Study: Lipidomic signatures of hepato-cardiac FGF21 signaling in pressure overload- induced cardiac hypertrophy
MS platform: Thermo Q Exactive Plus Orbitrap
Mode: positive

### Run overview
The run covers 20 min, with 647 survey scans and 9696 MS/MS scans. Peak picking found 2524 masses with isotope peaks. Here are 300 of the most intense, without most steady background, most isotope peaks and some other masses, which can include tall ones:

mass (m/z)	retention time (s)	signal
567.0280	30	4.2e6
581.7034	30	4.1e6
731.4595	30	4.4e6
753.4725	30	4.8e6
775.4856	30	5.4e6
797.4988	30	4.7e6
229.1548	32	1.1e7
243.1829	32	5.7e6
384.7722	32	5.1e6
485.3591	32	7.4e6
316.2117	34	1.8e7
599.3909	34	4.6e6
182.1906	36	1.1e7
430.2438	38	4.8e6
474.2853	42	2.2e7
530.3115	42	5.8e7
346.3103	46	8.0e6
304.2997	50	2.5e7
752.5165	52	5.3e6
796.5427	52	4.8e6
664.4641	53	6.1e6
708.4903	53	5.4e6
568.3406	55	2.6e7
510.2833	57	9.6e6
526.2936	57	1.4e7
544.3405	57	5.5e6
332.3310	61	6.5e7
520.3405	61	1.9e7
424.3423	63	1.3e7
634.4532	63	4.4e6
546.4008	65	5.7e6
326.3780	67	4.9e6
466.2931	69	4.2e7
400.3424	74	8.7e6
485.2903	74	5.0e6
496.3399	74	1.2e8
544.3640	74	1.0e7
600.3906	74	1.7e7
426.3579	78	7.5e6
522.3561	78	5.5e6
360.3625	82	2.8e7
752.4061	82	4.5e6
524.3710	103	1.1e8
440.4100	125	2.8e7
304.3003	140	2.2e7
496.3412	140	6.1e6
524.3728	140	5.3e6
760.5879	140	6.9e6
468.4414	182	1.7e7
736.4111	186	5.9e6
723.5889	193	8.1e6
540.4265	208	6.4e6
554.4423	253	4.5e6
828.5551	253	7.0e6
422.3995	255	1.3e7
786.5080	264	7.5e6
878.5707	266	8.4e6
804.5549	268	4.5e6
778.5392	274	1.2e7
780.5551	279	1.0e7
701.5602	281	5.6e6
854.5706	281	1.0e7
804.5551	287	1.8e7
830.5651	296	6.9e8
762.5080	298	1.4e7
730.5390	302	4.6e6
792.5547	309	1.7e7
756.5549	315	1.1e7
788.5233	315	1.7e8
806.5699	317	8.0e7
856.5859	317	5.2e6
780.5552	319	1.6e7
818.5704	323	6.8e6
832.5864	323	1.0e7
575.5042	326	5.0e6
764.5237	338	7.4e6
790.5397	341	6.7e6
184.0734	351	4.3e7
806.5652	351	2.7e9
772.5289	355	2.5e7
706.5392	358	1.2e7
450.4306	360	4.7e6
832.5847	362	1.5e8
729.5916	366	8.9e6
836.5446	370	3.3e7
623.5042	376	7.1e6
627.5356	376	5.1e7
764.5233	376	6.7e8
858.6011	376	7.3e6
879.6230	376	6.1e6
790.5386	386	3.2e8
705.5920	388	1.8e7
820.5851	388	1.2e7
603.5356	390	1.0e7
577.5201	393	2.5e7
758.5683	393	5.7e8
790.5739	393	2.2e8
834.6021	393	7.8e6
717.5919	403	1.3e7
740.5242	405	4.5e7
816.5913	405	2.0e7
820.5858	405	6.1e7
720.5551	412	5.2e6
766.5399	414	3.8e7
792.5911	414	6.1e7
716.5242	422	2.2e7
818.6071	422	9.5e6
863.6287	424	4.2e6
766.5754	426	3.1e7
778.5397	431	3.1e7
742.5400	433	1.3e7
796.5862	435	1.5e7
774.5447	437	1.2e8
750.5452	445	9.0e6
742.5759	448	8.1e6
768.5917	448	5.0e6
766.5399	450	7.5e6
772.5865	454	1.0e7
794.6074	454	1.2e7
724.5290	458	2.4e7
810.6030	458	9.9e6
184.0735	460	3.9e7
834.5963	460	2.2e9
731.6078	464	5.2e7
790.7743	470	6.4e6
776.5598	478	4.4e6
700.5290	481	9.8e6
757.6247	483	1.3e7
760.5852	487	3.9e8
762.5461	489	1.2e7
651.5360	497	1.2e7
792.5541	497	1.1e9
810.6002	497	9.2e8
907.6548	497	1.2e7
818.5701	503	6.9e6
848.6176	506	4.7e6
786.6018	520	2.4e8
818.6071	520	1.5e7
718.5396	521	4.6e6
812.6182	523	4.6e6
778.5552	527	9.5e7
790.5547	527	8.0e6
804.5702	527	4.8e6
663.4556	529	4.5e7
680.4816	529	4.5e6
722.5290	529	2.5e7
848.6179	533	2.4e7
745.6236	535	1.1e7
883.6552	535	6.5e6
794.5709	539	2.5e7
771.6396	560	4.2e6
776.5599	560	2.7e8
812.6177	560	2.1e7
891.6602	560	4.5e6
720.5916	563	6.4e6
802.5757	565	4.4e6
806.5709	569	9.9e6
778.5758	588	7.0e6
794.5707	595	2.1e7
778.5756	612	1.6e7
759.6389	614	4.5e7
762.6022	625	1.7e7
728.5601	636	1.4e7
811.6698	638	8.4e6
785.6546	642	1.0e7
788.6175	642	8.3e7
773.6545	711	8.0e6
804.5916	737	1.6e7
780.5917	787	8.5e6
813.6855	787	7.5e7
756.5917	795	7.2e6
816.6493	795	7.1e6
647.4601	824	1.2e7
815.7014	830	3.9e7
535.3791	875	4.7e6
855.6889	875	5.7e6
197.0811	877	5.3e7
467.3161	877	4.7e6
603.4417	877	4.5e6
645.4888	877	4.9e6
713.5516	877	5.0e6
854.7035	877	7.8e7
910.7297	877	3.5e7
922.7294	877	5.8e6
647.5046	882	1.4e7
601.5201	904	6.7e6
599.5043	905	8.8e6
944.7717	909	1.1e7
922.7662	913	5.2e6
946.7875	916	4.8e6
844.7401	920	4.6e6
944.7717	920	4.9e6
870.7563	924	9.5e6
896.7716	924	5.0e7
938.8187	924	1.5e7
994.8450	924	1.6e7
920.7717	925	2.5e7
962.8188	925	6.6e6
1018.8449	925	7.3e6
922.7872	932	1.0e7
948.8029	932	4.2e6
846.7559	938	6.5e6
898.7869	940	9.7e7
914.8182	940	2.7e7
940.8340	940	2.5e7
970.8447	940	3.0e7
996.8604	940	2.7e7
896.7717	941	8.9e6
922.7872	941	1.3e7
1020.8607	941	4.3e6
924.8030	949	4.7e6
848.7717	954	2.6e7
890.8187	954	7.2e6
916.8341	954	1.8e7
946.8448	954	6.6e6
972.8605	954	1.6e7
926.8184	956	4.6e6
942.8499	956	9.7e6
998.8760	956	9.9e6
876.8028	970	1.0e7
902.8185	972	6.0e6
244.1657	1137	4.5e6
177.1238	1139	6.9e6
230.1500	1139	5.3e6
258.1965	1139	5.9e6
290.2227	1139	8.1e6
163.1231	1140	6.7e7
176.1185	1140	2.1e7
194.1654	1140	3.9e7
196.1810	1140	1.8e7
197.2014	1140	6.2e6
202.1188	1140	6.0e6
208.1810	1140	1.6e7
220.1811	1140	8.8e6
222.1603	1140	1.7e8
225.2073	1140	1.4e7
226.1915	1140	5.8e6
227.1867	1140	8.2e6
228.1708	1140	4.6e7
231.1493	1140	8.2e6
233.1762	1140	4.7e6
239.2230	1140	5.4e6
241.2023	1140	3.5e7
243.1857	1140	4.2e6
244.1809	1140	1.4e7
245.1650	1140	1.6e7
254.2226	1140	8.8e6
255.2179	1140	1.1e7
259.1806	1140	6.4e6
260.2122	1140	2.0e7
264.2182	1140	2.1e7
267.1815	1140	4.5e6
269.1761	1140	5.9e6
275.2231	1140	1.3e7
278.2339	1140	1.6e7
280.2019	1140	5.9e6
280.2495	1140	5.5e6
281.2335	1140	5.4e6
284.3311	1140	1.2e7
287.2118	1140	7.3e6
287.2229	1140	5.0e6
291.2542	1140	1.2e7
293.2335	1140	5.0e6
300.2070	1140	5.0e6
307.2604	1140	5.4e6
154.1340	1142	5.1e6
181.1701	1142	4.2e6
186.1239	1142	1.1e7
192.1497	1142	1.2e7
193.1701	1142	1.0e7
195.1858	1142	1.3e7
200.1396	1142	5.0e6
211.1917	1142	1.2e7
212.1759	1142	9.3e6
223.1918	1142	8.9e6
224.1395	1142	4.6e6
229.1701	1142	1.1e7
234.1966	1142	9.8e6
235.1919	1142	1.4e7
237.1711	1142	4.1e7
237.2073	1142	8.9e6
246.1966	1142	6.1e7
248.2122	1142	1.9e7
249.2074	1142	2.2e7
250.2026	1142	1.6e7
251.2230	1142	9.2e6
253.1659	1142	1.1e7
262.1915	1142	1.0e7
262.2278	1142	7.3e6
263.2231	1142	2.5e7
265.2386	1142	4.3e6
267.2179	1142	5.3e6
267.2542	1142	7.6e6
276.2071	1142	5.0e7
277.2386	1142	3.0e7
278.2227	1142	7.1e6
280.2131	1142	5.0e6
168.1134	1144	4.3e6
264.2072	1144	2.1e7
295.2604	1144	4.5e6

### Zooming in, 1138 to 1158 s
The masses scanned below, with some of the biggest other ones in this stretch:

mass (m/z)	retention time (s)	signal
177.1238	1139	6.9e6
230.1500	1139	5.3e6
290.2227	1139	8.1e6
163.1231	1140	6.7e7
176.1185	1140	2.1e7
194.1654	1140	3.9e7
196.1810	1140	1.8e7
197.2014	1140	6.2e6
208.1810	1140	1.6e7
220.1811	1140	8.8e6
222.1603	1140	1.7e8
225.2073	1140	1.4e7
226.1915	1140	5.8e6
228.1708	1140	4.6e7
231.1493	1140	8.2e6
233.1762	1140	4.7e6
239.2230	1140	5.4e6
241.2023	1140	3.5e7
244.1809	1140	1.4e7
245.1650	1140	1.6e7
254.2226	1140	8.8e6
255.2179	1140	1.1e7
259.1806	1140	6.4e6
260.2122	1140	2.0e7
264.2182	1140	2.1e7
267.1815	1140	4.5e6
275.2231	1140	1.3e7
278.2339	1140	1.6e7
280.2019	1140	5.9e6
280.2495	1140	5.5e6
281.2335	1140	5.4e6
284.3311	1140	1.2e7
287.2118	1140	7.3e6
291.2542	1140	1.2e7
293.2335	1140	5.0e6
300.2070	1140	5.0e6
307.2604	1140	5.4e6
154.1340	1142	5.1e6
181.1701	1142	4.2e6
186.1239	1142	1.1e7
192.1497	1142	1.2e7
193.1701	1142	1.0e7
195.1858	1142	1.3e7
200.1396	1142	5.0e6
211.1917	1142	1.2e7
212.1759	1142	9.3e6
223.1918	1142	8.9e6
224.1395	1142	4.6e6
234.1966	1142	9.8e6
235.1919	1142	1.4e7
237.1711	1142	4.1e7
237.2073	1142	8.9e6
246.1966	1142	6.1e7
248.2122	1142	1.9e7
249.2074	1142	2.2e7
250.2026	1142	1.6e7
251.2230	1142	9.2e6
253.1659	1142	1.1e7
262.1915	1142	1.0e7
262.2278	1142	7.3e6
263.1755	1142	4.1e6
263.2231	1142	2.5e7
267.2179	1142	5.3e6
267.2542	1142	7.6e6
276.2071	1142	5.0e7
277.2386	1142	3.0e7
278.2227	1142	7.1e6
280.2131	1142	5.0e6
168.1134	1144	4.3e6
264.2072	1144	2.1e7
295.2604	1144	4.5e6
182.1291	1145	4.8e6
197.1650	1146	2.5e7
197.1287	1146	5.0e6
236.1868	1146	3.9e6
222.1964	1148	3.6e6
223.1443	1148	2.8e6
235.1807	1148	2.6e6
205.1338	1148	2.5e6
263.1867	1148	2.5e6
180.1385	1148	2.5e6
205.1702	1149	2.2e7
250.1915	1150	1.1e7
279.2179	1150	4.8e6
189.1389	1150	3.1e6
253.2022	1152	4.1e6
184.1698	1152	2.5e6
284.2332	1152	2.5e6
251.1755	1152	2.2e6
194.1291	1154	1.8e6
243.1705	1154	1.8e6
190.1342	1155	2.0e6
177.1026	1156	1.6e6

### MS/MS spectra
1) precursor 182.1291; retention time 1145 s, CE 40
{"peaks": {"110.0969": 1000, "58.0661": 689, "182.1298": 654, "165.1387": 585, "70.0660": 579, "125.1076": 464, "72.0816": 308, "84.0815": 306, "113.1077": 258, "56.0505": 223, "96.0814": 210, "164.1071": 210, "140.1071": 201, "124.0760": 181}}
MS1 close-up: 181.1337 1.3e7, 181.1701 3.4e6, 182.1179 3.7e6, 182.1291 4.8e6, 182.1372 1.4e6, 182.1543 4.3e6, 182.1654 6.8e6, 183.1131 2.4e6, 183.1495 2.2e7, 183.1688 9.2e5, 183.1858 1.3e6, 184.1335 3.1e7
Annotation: Tentatively Azepexole, CCN1CCc2nc(N)oc2CC1 (C9H15N3O, [M+H]+). Confidence 0.55. The spectrum may be mixed.
Peak assignments: 56.0505: C3H6N+ | 58.0661: C3H8N+ | 70.0660: C4H8N+ | 72.0816: C4H10N+ | 84.0815: C5H10N+ (C4H6N2O lost) | 96.0814: C6H10N+ (C3H6N2O lost) | 110.0969: C7H12N+ (C2H4N2O lost) | 113.1077: C6H13N2+ (C3H3NO lost) | 124.0760: C7H10NO+ (C2H6N2 lost) | 125.1076: C7H13N2+ (C2H3NO lost) | 140.1071: C8H14NO+ (CH2N2 lost) | 182.1298: C9H16N3O+ precursor
Candidates for C9H15N3O [M+H]+, with the chance of each: 0.55 Azepexole, CCN1CCc2nc(N)oc2CC1 | 0.45 not listed

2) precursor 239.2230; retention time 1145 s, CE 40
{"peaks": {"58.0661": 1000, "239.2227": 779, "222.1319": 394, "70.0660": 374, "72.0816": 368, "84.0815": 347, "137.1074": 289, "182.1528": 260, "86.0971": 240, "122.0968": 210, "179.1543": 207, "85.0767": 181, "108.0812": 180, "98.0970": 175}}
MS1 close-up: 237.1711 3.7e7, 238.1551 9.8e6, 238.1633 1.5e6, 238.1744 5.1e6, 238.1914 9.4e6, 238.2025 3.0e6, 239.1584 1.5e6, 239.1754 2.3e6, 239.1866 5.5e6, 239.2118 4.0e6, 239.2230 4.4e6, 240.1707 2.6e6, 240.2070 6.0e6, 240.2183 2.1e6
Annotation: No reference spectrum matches. Formula: undetermined. Fragments with one fitting formula: 137.1074 C8H13N2+, 108.0812 C7H10N+, 98.0970 C6H12N+, 86.0971 C5H12N+, 85.0767 C4H9N2+, 84.0815 C5H10N+, 72.0816 C4H10N+, 70.0660 C4H8N+, 58.0661 C3H8N+. The spectrum may be mixed.

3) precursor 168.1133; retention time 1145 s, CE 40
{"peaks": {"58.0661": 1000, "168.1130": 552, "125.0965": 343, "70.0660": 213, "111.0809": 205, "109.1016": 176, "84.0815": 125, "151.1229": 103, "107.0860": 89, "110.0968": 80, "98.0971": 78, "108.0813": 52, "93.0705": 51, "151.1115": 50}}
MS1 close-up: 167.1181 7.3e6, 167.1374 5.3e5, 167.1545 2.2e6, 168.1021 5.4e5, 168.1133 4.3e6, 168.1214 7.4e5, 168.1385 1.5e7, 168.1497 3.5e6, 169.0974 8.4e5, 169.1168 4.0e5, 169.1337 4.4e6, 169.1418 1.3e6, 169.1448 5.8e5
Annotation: Tentative composition C8H14N3O+. Confidence 0.79. The spectrum may be mixed.
Peak assignments: 58.0661: C3H8N+ | 70.0660: C4H8N+ (C4H6N2O lost) | 84.0815: C5H10N+ (C3H4N2O lost) | 93.0705: C7H9+ (CH5N3O lost) | 98.0971: C6H12N+ (C2H2N2O lost) | 108.0813: C7H10N+ (CH4N2O lost) | 110.0968: C7H12N+ (CH2N2O lost) | 111.0809: C7H11O+ (CH3N3 lost) | 168.1130: C8H14N3O+ precursor

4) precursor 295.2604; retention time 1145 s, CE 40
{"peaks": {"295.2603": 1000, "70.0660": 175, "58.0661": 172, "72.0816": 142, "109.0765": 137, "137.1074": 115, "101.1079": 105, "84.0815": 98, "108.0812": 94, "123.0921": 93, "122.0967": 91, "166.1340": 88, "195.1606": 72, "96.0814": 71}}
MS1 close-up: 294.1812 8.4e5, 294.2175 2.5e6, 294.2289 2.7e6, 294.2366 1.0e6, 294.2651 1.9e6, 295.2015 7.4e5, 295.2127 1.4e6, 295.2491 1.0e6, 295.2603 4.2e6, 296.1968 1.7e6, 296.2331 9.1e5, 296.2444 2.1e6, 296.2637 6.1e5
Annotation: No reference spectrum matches. Candidate ion formulas, none certain: C15H31N6+ 0.43. Fragments with one fitting formula: 166.1340 C9H16N3+, 84.0815 C5H10N+, 72.0816 C4H10N+, 70.0660 C4H8N+, 58.0661 C3H8N+. The spectrum may be mixed.

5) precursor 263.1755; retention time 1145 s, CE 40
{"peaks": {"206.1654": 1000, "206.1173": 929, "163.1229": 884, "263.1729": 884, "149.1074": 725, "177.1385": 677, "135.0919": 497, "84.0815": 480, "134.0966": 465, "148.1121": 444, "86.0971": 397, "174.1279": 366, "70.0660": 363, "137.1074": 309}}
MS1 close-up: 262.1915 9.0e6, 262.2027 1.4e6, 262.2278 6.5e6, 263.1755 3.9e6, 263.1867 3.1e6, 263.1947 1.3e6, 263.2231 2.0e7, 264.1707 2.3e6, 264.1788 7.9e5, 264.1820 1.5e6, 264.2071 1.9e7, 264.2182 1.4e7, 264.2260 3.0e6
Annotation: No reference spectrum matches. Formula: undetermined. Fragments with one fitting formula: 174.1279 C12H16N+, 137.1074 C8H13N2+, 86.0971 C5H12N+, 84.0815 C5H10N+, 70.0660 C4H8N+. The spectrum may be mixed.

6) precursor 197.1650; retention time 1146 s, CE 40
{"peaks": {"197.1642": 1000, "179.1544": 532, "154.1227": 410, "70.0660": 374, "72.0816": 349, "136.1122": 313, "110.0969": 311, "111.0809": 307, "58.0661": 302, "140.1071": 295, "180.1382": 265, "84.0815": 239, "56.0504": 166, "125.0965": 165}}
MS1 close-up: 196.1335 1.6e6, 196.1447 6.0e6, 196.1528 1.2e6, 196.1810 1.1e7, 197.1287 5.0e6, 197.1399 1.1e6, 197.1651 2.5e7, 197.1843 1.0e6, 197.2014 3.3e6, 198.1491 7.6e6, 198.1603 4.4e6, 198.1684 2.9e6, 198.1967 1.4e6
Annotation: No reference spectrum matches. Formula: undetermined. Mass differences fit NH3 to 180.1382, H2O to 179.1544. Fragments with one fitting formula: 136.1122 C9H14N+, 111.0809 C7H11O+, 110.0969 C7H12N+, 84.0815 C5H10N+, 72.0816 C4H10N+, 70.0660 C4H8N+, 58.0661 C3H8N+, 56.0504 C3H6N+.

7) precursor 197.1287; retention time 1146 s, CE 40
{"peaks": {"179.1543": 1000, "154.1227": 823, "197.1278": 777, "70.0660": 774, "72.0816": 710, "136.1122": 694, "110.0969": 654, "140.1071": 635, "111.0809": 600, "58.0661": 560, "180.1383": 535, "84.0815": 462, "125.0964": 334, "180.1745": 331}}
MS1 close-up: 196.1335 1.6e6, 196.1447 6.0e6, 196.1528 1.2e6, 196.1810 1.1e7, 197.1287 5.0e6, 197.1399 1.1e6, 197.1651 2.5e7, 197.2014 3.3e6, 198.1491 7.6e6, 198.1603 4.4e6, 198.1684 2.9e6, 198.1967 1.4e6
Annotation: Tentative composition C10H17N2O2+. Confidence 0.57. The spectrum may be mixed.
Peak assignments: 58.0661: C3H8N+ | 70.0660: C4H8N+ | 72.0816: C4H10N+ | 84.0815: C5H10N+ | 110.0969: C7H12N+ (C3H5NO2 lost) | 111.0809: C7H11O+ (C3H6N2O lost) | 125.0964: C8H13O+ (C2H4N2O lost) | 136.1122: C9H14N+ (CH3NO2 lost) | 140.1071: C8H14NO+ (C2H3NO lost) | 154.1227: C9H16NO+ (HNCO lost) | 197.1278: C10H17N2O2+ precursor
Candidates for C10H16N2O2 [M+H]+, with the chance of each: 0.04 CC12CNCC(C)(CN(C=O)C1)C2=O | 0.03 spiro[1,3-oxazinane-6,3'-1-azabicyclo[2.2.2]octane]-2-one, O=C1NCCC2(CN3CCC2CC3)O1 | 0.03 11-oxa-8,13-diazadispiro[3.0.55.34]tridecan-12-one, O=C1NC2(CCC2)C2(CCNCC2)O1 | 0.90 not listed

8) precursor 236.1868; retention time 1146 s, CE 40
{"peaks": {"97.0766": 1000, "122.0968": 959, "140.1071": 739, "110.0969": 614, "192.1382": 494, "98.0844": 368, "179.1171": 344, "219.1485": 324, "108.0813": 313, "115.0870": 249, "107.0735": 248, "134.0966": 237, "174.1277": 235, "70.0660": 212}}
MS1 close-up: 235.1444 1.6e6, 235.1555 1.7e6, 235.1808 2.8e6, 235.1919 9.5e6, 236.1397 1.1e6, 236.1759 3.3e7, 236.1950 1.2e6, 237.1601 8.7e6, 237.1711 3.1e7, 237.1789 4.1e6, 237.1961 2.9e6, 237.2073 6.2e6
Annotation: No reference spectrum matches. Candidate ion formulas, none certain: C12H22N5+ 0.14. Fragments with one fitting formula: 97.0766 C5H9N2+. The spectrum may be mixed.

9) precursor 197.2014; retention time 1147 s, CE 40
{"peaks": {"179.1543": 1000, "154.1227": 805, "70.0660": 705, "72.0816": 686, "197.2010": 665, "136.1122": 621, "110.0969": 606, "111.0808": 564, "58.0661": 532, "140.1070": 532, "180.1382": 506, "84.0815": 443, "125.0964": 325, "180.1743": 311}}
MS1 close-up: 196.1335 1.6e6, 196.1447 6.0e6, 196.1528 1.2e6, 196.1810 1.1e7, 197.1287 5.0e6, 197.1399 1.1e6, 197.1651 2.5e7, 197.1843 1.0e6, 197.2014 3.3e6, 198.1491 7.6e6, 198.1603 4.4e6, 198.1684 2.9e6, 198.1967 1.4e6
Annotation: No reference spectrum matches. Formula: undetermined. Mass differences fit NH3 to 180.1743. Fragments with one fitting formula: 110.0969 C7H12N+, 84.0815 C5H10N+, 72.0816 C4H10N+, 70.0660 C4H8N+, 58.0661 C3H8N+. The spectrum may be mixed.

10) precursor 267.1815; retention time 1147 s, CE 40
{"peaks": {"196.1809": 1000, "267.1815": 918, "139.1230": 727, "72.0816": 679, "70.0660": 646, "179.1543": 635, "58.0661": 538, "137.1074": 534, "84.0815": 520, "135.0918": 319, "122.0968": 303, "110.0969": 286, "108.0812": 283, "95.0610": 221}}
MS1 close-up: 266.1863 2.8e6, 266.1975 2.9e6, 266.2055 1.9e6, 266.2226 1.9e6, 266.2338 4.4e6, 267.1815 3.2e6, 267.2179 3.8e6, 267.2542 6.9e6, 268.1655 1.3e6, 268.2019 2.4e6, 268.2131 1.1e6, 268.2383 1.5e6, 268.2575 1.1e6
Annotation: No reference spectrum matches. Formula: undetermined. Fragments with one fitting formula: 139.1230 C8H15N2+, 137.1074 C8H13N2+, 110.0969 C7H12N+, 108.0812 C7H10N+, 95.0610 C5H7N2+, 84.0815 C5H10N+, 72.0816 C4H10N+, 70.0660 C4H8N+, 58.0661 C3H8N+. The spectrum may be mixed.

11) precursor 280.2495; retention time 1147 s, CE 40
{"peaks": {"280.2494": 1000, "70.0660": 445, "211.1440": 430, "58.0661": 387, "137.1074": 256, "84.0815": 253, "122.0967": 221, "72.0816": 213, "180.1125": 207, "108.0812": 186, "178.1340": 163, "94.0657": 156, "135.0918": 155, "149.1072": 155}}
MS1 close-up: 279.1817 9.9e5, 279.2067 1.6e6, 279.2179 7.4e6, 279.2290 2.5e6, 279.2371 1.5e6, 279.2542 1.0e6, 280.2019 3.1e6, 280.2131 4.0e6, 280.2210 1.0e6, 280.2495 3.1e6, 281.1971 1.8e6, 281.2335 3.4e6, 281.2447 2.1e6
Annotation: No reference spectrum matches. Formula: undetermined. Fragments with one fitting formula: 137.1074 C8H13N2+, 72.0816 C4H10N+, 70.0660 C4H8N+, 58.0661 C3H8N+. The spectrum may be mixed.

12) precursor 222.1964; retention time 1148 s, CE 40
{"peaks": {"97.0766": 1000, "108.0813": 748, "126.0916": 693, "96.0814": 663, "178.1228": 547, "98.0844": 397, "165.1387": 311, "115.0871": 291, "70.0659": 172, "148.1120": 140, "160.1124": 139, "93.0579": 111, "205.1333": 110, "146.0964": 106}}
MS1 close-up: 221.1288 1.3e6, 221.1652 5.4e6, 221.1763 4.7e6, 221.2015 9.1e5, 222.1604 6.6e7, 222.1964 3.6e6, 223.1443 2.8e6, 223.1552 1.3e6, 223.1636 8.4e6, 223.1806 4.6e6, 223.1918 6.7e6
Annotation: Tentative composition C13H24N3+. This ion alone may not settle the call. Confidence 0.88. The spectrum may be mixed.
Peak assignments: 70.0659: C4H8N+ | 93.0579: C6H7N+• | 96.0814: C6H10N+ | 97.0766: C5H9N2+ | 108.0813: C7H10N+ | 148.1120: C10H14N+ (C3H10N2 lost) | 165.1387: C10H17N2+ (C3H7N lost)

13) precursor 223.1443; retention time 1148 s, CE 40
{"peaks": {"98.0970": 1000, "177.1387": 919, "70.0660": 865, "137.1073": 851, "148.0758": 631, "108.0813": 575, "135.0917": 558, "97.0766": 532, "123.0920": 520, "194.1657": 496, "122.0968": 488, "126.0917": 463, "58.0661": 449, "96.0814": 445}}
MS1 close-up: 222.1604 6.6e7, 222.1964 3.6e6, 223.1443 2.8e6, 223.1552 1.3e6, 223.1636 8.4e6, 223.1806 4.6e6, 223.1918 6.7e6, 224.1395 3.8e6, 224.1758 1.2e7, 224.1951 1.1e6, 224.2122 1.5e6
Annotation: Tentative composition C12H19N2O2+. Confidence 0.54. The spectrum may be mixed.
Peak assignments: 58.0661: C3H8N+ | 70.0660: C4H8N+ | 96.0814: C6H10N+ | 97.0766: C5H9N2+ | 98.0970: C6H12N+ | 108.0813: C7H10N+ | 123.0920: C7H11N2+ | 126.0917: C7H12NO+ (C5H7NO lost) | 137.1073: C8H13N2+ (C4H6O2 lost) | 148.0758: C9H10NO+ (C3H9NO lost) | 177.1387: C11H17N2+ (CH2O2 lost)

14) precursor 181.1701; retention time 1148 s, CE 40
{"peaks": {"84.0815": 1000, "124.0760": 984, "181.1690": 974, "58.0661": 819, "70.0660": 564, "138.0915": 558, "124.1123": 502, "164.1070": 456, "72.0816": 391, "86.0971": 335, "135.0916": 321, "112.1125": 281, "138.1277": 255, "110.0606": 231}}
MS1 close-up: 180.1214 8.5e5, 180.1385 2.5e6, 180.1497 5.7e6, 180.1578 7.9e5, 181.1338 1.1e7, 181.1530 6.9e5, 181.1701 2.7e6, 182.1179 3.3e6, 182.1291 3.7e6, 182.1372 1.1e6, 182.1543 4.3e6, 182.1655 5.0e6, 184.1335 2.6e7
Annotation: Tentative composition C11H21N2+. Confidence 0.51. The spectrum may be mixed.
Peak assignments: 58.0661: C3H8N+ | 70.0660: C4H8N+ | 72.0816: C4H10N+ | 84.0815: C5H10N+ (C6H11N lost) | 86.0971: C5H12N+ (C6H9N lost) | 112.1125: C7H14N+ (C4H7N lost) | 124.1123: C8H14N+ (C3H7N lost) | 138.1277: C9H16N+ (C2H5N lost) | 181.1690: C11H21N2+ precursor

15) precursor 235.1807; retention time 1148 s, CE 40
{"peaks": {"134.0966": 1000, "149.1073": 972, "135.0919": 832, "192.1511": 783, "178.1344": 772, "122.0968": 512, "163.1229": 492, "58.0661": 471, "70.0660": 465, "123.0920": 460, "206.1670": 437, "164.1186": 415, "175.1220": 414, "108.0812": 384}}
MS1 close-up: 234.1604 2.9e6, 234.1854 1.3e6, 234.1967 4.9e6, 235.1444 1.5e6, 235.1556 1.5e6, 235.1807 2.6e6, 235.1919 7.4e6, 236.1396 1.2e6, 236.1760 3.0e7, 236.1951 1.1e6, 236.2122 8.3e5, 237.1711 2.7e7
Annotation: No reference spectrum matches. Formula: undetermined. Fragments with one fitting formula: 164.1186 C9H14N3+, 123.0920 C7H11N2+, 108.0812 C7H10N+, 70.0660 C4H8N+, 58.0661 C3H8N+. The spectrum may be mixed.

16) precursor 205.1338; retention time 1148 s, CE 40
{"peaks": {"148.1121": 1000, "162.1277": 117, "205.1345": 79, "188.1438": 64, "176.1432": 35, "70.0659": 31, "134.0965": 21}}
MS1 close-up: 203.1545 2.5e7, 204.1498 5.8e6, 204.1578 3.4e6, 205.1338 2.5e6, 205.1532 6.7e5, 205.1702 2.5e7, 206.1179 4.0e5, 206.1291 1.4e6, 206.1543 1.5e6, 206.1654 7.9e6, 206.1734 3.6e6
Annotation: Ion C12H17N2O+, likely [M+H]+ of C12H16N2O; structure open. Confidence 0.84. The spectrum may be mixed.
Peak assignments: 148.1121: C10H14N+ (C2H3NO lost) | 162.1277: C11H16N+ (HNCO lost) | 205.1345: C12H17N2O+ precursor

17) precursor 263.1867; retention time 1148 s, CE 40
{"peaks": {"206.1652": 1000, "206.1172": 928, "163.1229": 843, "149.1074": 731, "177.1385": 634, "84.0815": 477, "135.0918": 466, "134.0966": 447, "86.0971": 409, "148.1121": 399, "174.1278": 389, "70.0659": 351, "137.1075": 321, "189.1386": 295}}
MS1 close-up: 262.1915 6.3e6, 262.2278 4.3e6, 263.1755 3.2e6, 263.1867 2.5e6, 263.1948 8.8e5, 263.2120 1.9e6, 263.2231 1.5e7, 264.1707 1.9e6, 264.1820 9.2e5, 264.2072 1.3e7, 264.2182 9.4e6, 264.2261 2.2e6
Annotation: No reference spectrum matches. Formula: undetermined. Fragments with one fitting formula: 137.1075 C8H13N2+, 86.0971 C5H12N+, 84.0815 C5H10N+, 70.0659 C4H8N+. The spectrum may be mixed.

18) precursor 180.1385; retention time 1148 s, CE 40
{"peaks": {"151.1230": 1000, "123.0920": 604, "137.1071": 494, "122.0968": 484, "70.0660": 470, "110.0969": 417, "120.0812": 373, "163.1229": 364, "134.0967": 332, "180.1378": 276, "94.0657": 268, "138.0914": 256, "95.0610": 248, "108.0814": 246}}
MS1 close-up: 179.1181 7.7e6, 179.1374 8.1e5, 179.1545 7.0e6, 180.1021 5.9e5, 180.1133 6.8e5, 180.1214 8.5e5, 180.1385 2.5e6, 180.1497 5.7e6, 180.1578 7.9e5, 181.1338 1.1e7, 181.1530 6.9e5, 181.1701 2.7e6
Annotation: Tentative composition C11H18NO+. Confidence 0.52. The spectrum may be mixed.
Peak assignments: 70.0660: C4H8N+ | 94.0657: C6H8N+ (C5H10O lost) | 108.0814: C7H10N+ (C4H8O lost) | 110.0969: C7H12N+ (C4H6O lost) | 138.0914: C8H12NO+ (C3H6 lost) | 180.1378: C11H18NO+ precursor

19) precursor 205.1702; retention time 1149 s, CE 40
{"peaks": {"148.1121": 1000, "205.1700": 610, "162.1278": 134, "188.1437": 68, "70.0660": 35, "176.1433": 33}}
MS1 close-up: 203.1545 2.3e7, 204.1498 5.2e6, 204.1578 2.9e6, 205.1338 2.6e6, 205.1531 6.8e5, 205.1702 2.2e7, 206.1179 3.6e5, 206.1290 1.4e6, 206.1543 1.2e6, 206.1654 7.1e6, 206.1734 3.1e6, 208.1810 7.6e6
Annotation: Ion C13H21N2+, likely [M+H]+ of C13H20N2; structure open. Confidence 0.70.
Peak assignments: 148.1121: C10H14N+ (C3H7N lost) | 162.1278: C11H16N+ (C2H5N lost) | 188.1437: C13H18N+ (NH3 lost) | 205.1700: C13H21N2+ precursor

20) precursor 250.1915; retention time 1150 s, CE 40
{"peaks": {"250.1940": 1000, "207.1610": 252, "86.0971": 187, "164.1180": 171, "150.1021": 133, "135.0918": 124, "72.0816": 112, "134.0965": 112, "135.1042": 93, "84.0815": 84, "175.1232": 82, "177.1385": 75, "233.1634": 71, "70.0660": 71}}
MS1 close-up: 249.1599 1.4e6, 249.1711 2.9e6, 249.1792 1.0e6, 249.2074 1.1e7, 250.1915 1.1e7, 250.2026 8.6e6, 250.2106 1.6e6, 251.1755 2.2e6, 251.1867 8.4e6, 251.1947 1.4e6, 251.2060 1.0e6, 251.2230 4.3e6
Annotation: Tentative composition C14H24N3O+. This ion alone may not settle the call. Confidence 0.71. The spectrum may be mixed.
Peak assignments: 70.0660: C4H8N+ | 72.0816: C4H10N+ | 84.0815: C5H10N+ | 86.0971: C5H12N+ | 175.1232: C11H15N2+ (C3H9NO lost) | 250.1940: C14H24N3O+ precursor

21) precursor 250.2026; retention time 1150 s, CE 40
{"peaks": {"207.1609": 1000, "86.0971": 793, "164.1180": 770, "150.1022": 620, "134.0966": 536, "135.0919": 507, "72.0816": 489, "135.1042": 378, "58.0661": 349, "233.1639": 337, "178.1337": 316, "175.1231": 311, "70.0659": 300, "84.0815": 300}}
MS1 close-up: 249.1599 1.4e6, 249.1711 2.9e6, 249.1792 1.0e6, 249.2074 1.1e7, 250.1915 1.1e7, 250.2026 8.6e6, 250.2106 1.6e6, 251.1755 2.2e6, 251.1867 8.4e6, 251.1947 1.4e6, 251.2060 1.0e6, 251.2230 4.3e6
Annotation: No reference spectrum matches. Formula: undetermined. Fragments with one fitting formula: 86.0971 C5H12N+, 72.0816 C4H10N+, 58.0661 C3H8N+. The spectrum may be mixed.

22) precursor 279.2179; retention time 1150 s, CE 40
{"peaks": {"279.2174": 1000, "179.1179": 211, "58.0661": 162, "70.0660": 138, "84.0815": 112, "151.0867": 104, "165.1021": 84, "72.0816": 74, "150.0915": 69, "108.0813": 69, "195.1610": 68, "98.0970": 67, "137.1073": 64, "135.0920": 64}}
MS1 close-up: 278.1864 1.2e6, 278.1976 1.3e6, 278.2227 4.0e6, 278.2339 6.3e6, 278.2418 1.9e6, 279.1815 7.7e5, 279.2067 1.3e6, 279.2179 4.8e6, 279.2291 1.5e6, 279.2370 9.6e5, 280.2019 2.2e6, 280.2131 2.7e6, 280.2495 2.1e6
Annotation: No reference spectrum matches. Formula: undetermined. Fragments with one fitting formula: 108.0813 C7H10N+, 98.0970 C6H12N+, 84.0815 C5H10N+, 72.0816 C4H10N+, 70.0660 C4H8N+, 58.0661 C3H8N+. The spectrum may be mixed.

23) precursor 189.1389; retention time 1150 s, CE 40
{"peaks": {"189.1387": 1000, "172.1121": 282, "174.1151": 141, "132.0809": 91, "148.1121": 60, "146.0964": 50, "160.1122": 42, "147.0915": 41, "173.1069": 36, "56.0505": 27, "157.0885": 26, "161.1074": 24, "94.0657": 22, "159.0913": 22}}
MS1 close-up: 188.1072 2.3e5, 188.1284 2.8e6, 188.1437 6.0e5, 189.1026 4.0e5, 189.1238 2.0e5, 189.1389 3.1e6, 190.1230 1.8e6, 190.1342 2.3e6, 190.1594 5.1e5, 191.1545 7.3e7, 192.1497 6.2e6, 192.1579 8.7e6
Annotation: Tentative composition C12H17N2+. The call may need more than this one scan. Confidence 0.77.
Peak assignments: 56.0505: C3H6N+ | 94.0657: C6H8N+ (C6H9N lost) | 132.0809: C9H10N+ (C3H7N lost) | 146.0964: C10H12N+ (C2H5N lost) | 147.0915: C9H11N2+ (C3H6 lost) | 148.1121: C10H14N+ (C2H3N lost) | 160.1122: C11H14N+ (CH3N lost) | 161.1074: C10H13N2+ (C2H4 lost) | 172.1121: C12H14N+ (NH3 lost) | 174.1151: C11H14N2+• | 189.1387: C12H17N2+ precursor

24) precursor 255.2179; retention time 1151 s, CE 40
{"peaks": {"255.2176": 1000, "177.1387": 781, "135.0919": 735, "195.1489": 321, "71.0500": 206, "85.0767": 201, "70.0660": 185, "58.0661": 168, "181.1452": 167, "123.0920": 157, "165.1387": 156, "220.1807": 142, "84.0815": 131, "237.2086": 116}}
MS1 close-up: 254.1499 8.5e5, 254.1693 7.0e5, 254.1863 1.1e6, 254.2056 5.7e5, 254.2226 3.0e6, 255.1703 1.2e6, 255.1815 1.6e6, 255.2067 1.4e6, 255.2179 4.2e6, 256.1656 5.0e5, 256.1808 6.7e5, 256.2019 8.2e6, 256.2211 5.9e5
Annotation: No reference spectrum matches. Formula: undetermined. Fragments with one fitting formula: 123.0920 C7H11N2+, 85.0767 C4H9N2+, 84.0815 C5H10N+, 70.0660 C4H8N+, 58.0661 C3H8N+. The spectrum may be mixed.

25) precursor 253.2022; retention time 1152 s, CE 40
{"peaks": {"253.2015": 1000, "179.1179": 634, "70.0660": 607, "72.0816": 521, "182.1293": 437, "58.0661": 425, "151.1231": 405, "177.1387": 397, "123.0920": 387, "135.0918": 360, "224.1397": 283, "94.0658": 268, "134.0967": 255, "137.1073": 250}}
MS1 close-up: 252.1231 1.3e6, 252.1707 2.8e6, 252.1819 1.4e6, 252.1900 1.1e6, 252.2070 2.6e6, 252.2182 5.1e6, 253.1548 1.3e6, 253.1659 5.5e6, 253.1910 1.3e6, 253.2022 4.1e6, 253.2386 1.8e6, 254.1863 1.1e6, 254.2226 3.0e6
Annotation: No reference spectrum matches. Formula: undetermined. Fragments with one fitting formula: 151.1231 C9H15N2+, 123.0920 C7H11N2+, 94.0658 C6H8N+, 72.0816 C4H10N+, 70.0660 C4H8N+, 58.0661 C3H8N+. The spectrum may be mixed.

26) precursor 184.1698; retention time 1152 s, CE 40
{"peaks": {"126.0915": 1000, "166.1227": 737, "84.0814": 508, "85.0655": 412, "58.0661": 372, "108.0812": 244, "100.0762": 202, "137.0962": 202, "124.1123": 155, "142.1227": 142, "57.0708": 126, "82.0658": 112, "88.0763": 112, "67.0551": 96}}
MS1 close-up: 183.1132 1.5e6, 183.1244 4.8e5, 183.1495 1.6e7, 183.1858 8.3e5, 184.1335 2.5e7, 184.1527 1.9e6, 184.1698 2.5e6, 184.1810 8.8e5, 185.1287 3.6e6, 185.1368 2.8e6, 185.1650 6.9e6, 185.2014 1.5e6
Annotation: Tentative composition C11H22NO+. The call may need more than this one scan. Confidence 0.63. The spectrum may be mixed.
Peak assignments: 57.0708: C4H9+ | 58.0661: C3H8N+ | 67.0551: C5H7+ | 82.0658: C5H8N+ | 84.0814: C5H10N+ | 85.0655: C5H9O+ (C6H13N lost) | 88.0763: C4H10NO+ (C7H12 lost) | 100.0762: C5H10NO+ (C6H12 lost) | 124.1123: C8H14N+ (C3H8O lost) | 126.0915: C7H12NO+ (C4H10 lost) | 142.1227: C8H16NO+ (C3H6 lost)

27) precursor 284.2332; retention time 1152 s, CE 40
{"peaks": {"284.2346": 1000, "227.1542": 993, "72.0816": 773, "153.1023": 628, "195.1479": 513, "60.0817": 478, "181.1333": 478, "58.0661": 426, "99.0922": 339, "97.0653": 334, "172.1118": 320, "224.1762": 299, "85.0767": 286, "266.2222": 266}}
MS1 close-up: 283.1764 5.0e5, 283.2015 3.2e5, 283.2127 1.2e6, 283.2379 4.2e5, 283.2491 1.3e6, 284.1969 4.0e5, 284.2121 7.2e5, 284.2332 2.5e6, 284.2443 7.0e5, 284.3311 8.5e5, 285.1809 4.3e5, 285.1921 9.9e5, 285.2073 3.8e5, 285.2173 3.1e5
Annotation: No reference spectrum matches. Formula: undetermined. Fragments with one fitting formula: 99.0922 C5H11N2+, 97.0653 C6H9O+, 85.0767 C4H9N2+, 72.0816 C4H10N+, 60.0817 C3H10N+, 58.0661 C3H8N+. The spectrum may be mixed.

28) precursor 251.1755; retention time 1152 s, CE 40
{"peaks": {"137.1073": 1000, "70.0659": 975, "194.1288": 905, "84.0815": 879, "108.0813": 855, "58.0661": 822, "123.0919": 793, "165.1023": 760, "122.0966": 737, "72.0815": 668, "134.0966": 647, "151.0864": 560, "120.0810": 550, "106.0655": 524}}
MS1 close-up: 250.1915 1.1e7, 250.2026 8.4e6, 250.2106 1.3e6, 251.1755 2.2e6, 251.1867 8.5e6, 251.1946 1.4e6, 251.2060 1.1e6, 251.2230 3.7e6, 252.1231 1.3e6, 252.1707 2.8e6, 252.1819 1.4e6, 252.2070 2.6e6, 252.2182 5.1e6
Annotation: Tentative composition C14H23N2O2+. The call may need more than this one scan. Confidence 0.63. The spectrum may be mixed.
Peak assignments: 58.0661: C3H8N+ | 70.0659: C4H8N+ | 72.0815: C4H10N+ | 84.0815: C5H10N+ | 106.0655: C7H8N+ | 108.0813: C7H10N+ | 123.0919: C7H11N2+ | 137.1073: C8H13N2+ | 165.1023: C9H13N2O+ (C5H10O lost)

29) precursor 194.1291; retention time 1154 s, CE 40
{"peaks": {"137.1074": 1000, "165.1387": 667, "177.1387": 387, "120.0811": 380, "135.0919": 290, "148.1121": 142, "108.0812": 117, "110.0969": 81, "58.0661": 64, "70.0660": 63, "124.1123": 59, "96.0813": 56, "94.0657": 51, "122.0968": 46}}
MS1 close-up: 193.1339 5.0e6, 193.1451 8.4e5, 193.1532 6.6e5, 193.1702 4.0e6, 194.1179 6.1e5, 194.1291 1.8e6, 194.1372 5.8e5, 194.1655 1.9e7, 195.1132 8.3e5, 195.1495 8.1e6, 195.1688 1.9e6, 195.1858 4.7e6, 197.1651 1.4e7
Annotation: Tentative composition C10H16N3O+. Confidence 0.90. The spectrum may be mixed.
Peak assignments: 58.0661: C3H8N+ | 70.0660: C4H8N+ | 94.0657: C6H8N+ | 96.0813: C6H10N+ (C4H6N2O lost) | 108.0812: C7H10N+ (C3H6N2O lost) | 110.0969: C7H12N+ (C3H4N2O lost) | 124.1123: C8H14N+ (C2H2N2O lost) | 137.1074: C8H13N2+ (C2H3NO lost)
Candidates for C10H15N3O [M+H]+, with the chance of each: 0.26 Sabcomeline, CON=C(C#N)C1CN2CCC1CC2 | 0.74 not listed

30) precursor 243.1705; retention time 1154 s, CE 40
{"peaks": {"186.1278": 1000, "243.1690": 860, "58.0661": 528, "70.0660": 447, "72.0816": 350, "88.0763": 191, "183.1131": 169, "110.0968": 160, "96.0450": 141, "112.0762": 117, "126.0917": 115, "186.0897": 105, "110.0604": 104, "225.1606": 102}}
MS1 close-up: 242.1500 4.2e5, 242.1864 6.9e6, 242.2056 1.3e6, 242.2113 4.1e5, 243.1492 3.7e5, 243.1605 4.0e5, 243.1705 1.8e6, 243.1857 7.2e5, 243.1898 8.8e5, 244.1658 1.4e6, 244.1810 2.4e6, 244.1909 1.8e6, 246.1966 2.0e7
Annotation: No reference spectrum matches. Formula: undetermined. Fragments with one fitting formula: 112.0762 C6H10NO+, 110.0968 C7H12N+, 110.0604 C6H8NO+, 96.0450 C5H6NO+, 88.0763 C4H10NO+, 72.0816 C4H10N+, 70.0660 C4H8N+, 58.0661 C3H8N+. The spectrum may be mixed.

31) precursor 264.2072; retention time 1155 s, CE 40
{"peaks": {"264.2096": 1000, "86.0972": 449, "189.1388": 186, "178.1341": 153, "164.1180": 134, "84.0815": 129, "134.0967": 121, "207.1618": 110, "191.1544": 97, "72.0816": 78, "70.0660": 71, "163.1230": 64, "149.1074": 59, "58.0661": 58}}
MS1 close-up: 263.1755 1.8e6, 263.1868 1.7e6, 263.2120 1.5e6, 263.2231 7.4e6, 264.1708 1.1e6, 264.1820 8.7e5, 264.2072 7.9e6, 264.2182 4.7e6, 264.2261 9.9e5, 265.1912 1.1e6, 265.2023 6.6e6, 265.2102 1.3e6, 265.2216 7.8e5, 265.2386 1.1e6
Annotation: Tentative composition C15H26N3O+. This ion alone may not settle the call. Confidence 0.75. The spectrum may be mixed.
Peak assignments: 58.0661: C3H8N+ | 70.0660: C4H8N+ | 72.0816: C4H10N+ | 84.0815: C5H10N+ | 86.0972: C5H12N+ | 149.1074: C9H13N2+ | 163.1230: C10H15N2+ | 178.1341: C10H16N3+ (C5H10O lost) | 189.1388: C12H17N2+ (C3H9NO lost) | 191.1544: C12H19N2+ (C3H7NO lost) | 264.2096: C15H26N3O+ precursor

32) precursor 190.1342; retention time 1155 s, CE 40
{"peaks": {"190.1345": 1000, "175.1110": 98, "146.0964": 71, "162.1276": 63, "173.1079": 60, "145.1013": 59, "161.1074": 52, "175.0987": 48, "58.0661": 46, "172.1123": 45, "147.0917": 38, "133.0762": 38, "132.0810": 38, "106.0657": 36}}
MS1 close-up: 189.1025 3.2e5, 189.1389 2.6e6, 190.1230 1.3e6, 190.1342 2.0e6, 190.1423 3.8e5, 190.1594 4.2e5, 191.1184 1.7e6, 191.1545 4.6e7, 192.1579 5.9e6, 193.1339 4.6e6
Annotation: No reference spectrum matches. Formula: undetermined. Mass differences fit NH3 to 173.1079. Fragments with one fitting formula: 173.1079 C11H13N2+, 145.1013 C11H13+, 133.0762 C8H9N2+, 132.0810 C9H10N+, 106.0657 C7H8N+, 58.0661 C3H8N+. The spectrum may be mixed.

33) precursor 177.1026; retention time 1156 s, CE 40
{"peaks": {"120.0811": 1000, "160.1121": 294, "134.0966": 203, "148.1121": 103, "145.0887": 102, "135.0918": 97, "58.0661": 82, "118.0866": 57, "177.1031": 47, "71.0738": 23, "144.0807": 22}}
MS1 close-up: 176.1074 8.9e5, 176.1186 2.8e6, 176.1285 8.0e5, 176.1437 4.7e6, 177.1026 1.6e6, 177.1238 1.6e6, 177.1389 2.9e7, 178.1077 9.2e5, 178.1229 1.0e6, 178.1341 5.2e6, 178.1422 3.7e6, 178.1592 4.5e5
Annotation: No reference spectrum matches. Formula: undetermined. Fragments with one fitting formula: 58.0661 C3H8N+. The spectrum may be mixed.

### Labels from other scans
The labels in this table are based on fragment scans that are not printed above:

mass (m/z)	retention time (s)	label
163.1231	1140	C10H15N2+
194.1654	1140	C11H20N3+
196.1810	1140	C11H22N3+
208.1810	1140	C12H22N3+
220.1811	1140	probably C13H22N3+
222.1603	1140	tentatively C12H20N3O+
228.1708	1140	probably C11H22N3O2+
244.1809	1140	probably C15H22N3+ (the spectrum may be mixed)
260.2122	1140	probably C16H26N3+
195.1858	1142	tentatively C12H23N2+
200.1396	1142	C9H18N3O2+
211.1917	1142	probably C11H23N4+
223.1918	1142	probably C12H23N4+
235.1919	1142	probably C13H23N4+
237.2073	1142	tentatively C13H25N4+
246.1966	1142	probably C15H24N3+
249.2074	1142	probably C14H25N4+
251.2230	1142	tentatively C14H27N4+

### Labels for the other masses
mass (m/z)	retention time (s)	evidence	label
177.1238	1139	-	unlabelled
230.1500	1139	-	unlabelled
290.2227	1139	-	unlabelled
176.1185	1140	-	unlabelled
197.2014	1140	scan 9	unlabelled
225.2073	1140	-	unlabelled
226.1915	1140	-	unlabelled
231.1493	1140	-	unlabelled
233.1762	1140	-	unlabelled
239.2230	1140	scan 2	unlabelled
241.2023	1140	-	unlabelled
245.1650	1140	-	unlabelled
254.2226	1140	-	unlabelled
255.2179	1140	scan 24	unlabelled
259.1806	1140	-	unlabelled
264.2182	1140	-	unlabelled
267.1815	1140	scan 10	unlabelled
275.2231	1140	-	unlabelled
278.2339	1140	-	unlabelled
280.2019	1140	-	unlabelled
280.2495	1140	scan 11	unlabelled
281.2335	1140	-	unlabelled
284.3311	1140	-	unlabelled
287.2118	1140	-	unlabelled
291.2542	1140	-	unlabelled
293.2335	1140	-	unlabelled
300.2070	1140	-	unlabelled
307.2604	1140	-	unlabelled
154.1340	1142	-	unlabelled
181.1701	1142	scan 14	tentatively C11H21N2+ (the spectrum may be mixed)
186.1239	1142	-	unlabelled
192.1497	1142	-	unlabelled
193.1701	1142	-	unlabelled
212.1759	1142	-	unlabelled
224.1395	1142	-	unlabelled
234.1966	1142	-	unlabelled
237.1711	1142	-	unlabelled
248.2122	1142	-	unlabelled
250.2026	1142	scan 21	unlabelled
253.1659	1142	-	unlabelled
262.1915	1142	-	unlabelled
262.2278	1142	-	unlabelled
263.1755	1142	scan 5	unlabelled
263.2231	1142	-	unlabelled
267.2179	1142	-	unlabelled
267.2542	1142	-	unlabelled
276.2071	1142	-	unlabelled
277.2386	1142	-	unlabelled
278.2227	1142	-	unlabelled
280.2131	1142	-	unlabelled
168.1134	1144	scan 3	tentatively C8H14N3O+ (the spectrum may be mixed)
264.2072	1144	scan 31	tentatively C15H26N3O+ (the spectrum may be mixed)
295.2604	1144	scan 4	unlabelled
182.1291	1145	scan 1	tentatively Azepexole, C9H15N3O [M+H]+ (the spectrum may be mixed)
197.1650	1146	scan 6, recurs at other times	unlabelled (perhaps background, or a peak's tail)
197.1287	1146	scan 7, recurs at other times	tentatively C10H17N2O2+ (the spectrum may be mixed) (perhaps background, or a peak's tail)
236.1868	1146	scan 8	unlabelled
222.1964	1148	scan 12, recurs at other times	tentatively C13H24N3+ (the spectrum may be mixed) (perhaps background, or a peak's tail)
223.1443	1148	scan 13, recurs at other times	tentatively C12H19N2O2+ (the spectrum may be mixed) (perhaps background, or a peak's tail)
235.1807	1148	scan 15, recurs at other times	unlabelled (perhaps background, or a peak's tail)
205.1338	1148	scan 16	probably C12H16N2O [M+H]+ (the spectrum may be mixed)
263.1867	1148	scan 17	unlabelled
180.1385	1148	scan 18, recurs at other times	tentatively C11H18NO+ (the spectrum may be mixed) (perhaps background, or a peak's tail)
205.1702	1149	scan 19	probably C13H20N2 [M+H]+
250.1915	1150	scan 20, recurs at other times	tentatively C14H24N3O+ (the spectrum may be mixed) (perhaps background, or a peak's tail)
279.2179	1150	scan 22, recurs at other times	unlabelled (perhaps background, or a peak's tail)
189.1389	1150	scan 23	tentatively C12H17N2+
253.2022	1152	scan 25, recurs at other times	unlabelled (perhaps background, or a peak's tail)
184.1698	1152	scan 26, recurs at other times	tentatively C11H22NO+ (the spectrum may be mixed) (perhaps background, or a peak's tail)
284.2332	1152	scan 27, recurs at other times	unlabelled (perhaps background, or a peak's tail)
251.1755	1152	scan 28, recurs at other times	tentatively C14H23N2O2+ (the spectrum may be mixed) (perhaps background, or a peak's tail)
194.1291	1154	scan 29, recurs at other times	tentatively C10H16N3O+ (the spectrum may be mixed) (perhaps background, or a peak's tail)
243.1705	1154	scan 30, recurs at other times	unlabelled (perhaps background, or a peak's tail)
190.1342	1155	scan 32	unlabelled
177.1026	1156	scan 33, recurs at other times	unlabelled (perhaps background, or a peak's tail)